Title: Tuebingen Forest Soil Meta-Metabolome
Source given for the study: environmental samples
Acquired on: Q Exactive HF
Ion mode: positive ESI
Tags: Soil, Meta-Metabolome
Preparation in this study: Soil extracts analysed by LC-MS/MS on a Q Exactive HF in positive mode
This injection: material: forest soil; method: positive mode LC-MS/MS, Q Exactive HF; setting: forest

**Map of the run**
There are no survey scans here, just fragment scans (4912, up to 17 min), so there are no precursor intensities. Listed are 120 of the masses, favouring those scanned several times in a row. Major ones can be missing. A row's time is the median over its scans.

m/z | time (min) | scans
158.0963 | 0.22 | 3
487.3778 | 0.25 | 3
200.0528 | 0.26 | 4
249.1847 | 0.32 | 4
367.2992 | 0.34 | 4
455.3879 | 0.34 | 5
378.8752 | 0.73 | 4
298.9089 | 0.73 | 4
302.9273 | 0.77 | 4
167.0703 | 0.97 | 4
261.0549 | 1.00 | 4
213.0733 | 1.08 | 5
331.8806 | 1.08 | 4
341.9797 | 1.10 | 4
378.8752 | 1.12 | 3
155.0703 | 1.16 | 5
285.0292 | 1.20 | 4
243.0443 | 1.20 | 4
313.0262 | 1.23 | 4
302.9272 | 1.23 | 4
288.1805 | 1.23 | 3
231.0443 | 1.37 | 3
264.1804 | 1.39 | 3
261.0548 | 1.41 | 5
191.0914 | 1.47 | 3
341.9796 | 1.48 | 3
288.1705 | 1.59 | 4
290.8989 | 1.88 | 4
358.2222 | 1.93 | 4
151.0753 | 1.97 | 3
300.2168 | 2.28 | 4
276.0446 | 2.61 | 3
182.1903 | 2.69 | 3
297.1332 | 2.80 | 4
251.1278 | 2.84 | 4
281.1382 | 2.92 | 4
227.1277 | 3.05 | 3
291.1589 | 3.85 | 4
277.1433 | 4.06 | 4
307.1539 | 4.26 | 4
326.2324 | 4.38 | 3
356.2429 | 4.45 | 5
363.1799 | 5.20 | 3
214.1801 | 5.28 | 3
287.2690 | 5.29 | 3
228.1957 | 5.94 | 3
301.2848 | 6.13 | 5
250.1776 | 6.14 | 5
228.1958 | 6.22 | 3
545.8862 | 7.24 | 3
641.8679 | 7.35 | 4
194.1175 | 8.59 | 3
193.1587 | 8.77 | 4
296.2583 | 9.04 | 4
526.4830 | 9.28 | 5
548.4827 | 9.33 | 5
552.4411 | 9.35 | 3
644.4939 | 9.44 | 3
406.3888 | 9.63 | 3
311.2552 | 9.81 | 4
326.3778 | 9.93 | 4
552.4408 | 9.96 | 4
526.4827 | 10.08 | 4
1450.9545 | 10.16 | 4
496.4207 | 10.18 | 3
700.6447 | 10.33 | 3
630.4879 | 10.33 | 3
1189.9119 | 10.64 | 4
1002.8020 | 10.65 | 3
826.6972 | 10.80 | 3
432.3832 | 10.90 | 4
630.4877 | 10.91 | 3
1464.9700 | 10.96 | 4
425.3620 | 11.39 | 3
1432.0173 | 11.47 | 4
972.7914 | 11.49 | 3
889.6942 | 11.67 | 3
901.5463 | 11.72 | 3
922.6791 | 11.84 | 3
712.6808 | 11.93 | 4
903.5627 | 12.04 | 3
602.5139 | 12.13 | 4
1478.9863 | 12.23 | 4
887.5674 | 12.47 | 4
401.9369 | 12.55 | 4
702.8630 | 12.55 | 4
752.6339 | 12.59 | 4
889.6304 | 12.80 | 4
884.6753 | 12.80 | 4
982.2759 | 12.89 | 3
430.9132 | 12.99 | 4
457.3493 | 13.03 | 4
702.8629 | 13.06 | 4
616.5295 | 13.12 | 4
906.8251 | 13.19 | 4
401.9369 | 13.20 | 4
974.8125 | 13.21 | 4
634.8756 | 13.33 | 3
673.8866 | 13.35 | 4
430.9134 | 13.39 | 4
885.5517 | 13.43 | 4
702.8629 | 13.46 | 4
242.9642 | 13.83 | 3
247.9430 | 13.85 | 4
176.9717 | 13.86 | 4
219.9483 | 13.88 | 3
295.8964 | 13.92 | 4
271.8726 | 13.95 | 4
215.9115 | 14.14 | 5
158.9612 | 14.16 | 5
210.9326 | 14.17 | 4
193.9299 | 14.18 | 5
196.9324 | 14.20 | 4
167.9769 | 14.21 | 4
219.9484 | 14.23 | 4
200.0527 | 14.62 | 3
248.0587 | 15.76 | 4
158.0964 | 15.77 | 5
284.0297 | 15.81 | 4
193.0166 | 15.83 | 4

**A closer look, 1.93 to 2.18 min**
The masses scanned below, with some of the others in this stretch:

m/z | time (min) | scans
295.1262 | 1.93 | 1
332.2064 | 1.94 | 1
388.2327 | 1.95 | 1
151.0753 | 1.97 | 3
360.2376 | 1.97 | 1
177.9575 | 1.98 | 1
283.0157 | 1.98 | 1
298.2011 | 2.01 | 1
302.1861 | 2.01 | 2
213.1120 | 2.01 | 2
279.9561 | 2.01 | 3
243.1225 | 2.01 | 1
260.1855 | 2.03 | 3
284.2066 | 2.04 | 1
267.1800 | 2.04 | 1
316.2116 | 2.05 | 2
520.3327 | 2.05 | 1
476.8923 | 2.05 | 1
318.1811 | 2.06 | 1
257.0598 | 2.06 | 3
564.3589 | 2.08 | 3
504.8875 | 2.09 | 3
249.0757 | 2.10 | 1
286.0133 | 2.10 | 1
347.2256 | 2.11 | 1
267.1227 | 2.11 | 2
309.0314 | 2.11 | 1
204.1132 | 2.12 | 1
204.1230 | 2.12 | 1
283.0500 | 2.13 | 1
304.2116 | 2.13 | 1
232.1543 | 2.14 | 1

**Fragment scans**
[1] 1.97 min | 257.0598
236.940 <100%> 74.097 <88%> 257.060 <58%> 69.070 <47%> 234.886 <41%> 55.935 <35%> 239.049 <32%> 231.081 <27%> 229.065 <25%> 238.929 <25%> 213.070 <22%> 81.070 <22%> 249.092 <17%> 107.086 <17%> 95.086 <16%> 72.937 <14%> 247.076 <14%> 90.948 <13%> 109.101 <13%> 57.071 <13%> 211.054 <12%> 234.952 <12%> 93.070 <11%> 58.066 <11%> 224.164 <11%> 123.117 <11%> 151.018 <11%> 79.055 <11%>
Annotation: Losses from the precursor: H2O to 239.049, CO to 229.065, CO2 to 213.070, CH2O2 to 211.054. Fragments with one fitting formula: 109.101 C8H13+, 107.086 C8H11+, 95.086 C7H11+, 93.070 C7H9+, 81.070 C6H9+, 69.070 C5H9+. No formula scored well. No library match.

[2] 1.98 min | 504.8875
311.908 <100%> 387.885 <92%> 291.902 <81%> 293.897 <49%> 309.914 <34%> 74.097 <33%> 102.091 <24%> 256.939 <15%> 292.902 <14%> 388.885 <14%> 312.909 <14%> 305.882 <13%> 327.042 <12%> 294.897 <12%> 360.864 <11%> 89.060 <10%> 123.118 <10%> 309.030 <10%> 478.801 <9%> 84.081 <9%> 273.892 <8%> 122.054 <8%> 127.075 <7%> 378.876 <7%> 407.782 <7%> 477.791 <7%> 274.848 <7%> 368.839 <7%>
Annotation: Likely inorganic or metal-containing ion. (p = 0.80)

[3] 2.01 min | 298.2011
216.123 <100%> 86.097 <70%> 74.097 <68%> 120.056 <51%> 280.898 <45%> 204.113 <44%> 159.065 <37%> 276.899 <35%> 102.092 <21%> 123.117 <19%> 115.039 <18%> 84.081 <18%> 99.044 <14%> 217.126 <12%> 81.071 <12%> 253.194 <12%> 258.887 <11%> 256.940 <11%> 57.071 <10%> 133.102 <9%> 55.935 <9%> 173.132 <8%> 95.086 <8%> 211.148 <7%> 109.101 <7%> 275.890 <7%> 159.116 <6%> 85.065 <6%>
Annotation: Ion formula C16H28NO4+; adduct and structure open. (p = 0.91).
Peak assignments:
  216.123 C10H18NO4+ loss of C6H10
  173.132 C13H17+
  159.065 C7H11O4+ loss of C9H17N
  123.117 C9H15+ loss of C7H13NO4
  115.039 C5H7O3+ loss of C11H21NO
  109.101 C8H13+ loss of C8H15NO4
  102.092 C5H12NO+ loss of C11H16O3
  99.044 C5H7O2+ loss of C11H21NO2
  95.086 C7H11+
  86.097 C5H12N+
  85.065 C5H9O+
  84.081 C5H10N+
  81.071 C6H9+
  74.097 C4H12N+
  57.071 C4H9+

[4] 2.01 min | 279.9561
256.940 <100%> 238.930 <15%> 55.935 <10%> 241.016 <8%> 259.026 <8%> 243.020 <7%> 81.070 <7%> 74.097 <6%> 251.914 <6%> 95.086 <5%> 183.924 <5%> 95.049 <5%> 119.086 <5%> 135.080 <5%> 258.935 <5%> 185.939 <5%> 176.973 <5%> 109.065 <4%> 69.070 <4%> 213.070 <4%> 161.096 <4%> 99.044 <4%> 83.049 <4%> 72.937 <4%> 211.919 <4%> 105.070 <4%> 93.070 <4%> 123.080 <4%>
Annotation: Reads as iron adduct ion (FeC4H8N4O5S+). (p = 0.67)

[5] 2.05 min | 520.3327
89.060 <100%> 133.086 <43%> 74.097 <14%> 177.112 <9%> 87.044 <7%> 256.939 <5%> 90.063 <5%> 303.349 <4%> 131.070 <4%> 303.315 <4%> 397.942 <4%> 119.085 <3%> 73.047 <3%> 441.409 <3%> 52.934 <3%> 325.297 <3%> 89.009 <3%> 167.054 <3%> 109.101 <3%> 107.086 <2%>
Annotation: [M+NH4]+ of C22H46O12: undecaethylene glycol, OCCOCCOCCOCCOCCOCCOCCOCCOCCOCCOCCO, or an isomer much like it. (p = 0.93). Class: Organooxygen compounds.
Structure candidates for C22H46O12 [M+NH4]+, most likely first:
  undecaethylene glycol, OCCOCCOCCOCCOCCOCCOCCOCCOCCOCCOCCO: 46%
  none of these: 54%
Peak assignments:
  177.112 C8H17O4+
  89.060 C4H9O2+
  87.044 C4H7O2+

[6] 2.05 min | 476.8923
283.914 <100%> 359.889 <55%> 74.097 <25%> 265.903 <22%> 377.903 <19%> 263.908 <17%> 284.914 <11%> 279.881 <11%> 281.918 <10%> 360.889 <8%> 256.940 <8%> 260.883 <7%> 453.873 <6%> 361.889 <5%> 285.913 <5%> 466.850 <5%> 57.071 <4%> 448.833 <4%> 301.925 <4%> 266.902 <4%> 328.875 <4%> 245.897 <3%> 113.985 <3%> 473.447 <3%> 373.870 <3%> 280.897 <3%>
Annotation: Likely inorganic or metal-containing ion. (p = 0.65)

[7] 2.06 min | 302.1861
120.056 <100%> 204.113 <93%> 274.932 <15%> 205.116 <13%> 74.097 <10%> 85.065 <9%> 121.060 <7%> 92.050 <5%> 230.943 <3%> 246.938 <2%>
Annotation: Ion C17H24N3O2+; neutral C17H23N3O2, RDBE 8; structure open.
Peak assignments:
  204.113 C11H14N3O+ loss of C6H10O
  120.056 C6H6N3+ loss of C11H18O2
  92.050 C6H6N+
  85.065 C5H9O+
  74.097 C4H12N+

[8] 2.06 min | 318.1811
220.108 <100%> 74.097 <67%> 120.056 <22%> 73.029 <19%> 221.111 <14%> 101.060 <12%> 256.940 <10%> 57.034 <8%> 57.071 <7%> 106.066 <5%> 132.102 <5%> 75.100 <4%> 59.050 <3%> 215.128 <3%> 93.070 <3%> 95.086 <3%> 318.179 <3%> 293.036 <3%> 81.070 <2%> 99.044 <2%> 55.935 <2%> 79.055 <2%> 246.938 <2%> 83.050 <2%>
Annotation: Formula candidates: C17H24N3O3+ 0.79. The first would be C17H23N3O3 as [M+H]+. Assuming C17H24N3O3+: fragment formulas: 220.108 C11H14N3O2+, 132.102 C6H14NO2+, 120.056 C6H6N3+, 106.066 C7H8N+, 101.060 C5H9O2+, 74.097 C4H12N+, 73.029 C3H5O2+, 57.071 C4H9+, 57.034 C3H5O+. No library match.

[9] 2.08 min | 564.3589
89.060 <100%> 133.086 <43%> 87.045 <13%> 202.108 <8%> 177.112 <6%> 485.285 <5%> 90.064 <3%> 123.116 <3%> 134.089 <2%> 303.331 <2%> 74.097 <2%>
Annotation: Tentative: dodecaethylene glycol (C24H50O13, [M+NH4]+), OCCOCCOCCOCCOCCOCCOCCOCCOCCOCCOCCOCCO, or a close isomer. Class: Organooxygen compounds.
Peak assignments:
  177.112 C8H17O4+
  89.060 C4H9O2+
  87.045 C4H7O2+

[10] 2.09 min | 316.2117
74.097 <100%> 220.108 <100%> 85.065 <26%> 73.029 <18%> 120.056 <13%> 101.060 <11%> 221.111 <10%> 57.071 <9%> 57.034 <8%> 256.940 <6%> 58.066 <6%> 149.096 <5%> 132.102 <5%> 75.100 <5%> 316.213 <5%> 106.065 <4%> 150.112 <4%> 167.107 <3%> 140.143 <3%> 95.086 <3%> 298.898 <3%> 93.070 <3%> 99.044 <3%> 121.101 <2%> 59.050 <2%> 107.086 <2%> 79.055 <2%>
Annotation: Ion formula C16H30NO5+; adduct and structure open. (p = 0.98).
Peak assignments:
  316.213 C16H30NO5+ precursor
  149.096 C10H13O+
  101.060 C5H9O2+
  85.065 C5H9O+
  73.029 C3H5O2+
  57.071 C4H9+
  57.034 C3H5O+

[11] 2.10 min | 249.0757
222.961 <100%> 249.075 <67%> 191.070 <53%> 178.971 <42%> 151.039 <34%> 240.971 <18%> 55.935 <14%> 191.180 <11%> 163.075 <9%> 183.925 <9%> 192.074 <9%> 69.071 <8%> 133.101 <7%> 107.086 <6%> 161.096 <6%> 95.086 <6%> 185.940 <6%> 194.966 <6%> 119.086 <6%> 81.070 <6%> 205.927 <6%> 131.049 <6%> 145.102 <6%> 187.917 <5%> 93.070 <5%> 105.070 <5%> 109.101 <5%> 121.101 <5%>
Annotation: Ion formula C13H13O5+; adduct and structure open. This scan alone may not settle the call. Much of the strong signal is not assigned to this ion.

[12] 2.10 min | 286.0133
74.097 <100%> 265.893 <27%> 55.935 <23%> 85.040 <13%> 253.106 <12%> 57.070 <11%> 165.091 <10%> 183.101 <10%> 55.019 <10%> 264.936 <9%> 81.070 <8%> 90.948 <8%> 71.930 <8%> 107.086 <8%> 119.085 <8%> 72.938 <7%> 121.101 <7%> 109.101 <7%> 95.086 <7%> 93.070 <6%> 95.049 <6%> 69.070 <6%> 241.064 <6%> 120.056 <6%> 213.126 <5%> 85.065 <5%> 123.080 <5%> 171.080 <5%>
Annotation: Fragments with one fitting formula: 120.056 C6H6N3+, 95.049 C6H7O+, 85.065 C5H9O+, 85.040 C3H5N2O+, 81.070 C6H9+, 74.097 C4H12N+, 69.070 C5H9+. No formula scored well. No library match.

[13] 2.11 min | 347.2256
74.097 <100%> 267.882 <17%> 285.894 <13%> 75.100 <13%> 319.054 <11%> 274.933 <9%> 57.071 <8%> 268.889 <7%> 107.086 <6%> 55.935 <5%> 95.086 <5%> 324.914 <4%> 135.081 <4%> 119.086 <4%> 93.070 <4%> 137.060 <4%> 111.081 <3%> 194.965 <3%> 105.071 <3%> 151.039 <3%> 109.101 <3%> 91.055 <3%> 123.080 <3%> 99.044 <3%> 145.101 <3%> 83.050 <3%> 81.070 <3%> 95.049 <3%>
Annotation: Fragments with one fitting formula: 107.086 C8H11+, 74.097 C4H12N+. No formula scored well. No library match.

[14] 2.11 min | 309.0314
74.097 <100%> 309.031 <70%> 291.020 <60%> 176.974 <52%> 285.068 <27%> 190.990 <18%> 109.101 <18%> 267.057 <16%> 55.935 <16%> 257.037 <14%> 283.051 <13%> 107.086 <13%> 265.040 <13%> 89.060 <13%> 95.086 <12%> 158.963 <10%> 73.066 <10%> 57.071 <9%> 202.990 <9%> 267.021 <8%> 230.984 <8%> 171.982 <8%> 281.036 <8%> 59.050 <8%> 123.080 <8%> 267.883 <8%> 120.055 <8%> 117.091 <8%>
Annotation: Fragments with one fitting formula: 107.086 C8H11+, 95.086 C7H11+, 89.060 C4H9O2+, 74.097 C4H12N+, 59.050 C3H7O+. No formula scored well. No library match.

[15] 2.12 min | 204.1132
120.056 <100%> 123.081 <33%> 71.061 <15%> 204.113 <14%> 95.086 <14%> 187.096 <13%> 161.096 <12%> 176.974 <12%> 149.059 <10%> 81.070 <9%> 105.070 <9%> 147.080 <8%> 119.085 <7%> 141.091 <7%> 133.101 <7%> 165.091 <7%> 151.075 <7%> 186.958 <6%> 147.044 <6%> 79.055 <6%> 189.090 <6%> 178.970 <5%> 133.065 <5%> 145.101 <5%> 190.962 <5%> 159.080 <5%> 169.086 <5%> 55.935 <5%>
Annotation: Formula candidates: C11H14N3O+ 0.85. The first would be C11H13N3O as [M+H]+. Assuming C11H14N3O+: fragment formulas: 147.080 C10H11O+, 133.065 C9H9O+, 123.081 C8H11O+, 120.056 C6H6N3+, 119.085 C9H11+, 105.070 C8H9+, 95.086 C7H11+, 81.070 C6H9+, 79.055 C6H7+, 71.061 C3H7N2+. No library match.

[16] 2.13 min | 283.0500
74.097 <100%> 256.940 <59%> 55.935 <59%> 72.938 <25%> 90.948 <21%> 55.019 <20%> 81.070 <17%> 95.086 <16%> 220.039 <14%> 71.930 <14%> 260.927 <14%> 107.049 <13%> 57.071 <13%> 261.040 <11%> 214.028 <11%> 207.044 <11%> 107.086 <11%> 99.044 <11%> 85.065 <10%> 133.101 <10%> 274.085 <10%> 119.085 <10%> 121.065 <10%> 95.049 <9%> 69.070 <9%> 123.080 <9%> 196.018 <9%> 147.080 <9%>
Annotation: Fragments with one fitting formula: 119.085 C9H11+, 107.086 C8H11+, 107.049 C7H7O+, 99.044 C5H7O2+, 95.086 C7H11+, 95.049 C6H7O+, 85.065 C5H9O+, 81.070 C6H9+, 74.097 C4H12N+, 69.070 C5H9+. No formula scored well. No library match.

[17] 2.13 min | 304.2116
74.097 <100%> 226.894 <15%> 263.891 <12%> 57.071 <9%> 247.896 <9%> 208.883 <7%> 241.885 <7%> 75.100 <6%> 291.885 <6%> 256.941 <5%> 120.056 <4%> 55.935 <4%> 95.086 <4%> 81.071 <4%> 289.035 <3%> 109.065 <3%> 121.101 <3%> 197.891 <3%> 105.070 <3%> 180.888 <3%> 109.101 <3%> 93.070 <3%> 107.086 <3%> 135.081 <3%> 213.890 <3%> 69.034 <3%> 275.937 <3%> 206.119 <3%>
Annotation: Ion formula C15H30NO5+; adduct and structure open. (p = 0.96).
Peak assignments:
  57.071 C4H9+

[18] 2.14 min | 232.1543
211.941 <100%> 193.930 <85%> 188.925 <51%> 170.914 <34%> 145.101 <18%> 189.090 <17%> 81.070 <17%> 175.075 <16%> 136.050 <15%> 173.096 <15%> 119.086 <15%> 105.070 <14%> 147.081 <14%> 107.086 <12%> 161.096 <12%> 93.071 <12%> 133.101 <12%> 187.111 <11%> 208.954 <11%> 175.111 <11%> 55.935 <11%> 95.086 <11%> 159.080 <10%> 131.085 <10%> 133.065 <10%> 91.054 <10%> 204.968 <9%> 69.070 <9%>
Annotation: Ion formula probably C11H22NO4+. This ion alone may not settle the call. Much of the strong signal is not assigned to this ion.

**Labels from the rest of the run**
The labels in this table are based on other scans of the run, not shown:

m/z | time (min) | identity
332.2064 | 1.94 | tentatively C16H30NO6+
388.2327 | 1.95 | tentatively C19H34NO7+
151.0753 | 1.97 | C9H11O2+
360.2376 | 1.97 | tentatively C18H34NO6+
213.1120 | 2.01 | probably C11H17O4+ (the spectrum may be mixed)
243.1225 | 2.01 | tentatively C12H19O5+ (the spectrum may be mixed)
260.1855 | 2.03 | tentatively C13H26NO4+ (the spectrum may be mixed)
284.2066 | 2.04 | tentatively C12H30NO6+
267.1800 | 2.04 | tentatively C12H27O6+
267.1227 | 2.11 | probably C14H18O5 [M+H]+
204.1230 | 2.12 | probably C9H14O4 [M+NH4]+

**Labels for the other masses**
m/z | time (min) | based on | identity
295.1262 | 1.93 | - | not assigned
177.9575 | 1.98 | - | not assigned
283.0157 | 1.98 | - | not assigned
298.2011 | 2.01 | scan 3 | C16H28NO4+
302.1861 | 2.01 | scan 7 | C17H24N3O2+
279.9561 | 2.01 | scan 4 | probably an iron adduct ion
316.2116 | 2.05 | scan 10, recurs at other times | C16H30NO5+ (perhaps background, or a peak's tail)
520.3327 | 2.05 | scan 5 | undecaethylene glycol or an isomer, C22H46O12 [M+NH4]+, usually a lab contaminant
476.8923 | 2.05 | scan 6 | probably an inorganic or metal-containing ion
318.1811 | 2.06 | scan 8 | not assigned
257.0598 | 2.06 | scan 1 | not assigned
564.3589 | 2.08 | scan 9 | tentatively dodecaethylene glycol or an isomer, C24H50O13 [M+NH4]+, usually a lab contaminant
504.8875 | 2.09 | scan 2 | probably an inorganic or metal-containing ion
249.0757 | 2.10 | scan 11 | probably C13H13O5+ (the spectrum may be mixed)
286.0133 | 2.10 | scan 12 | not assigned
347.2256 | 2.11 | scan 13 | not assigned
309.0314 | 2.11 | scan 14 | not assigned
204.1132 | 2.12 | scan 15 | not assigned
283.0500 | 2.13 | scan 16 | not assigned
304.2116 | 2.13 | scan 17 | C15H30NO5+
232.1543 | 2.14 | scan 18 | tentatively C11H22NO4+ (the spectrum may be mixed)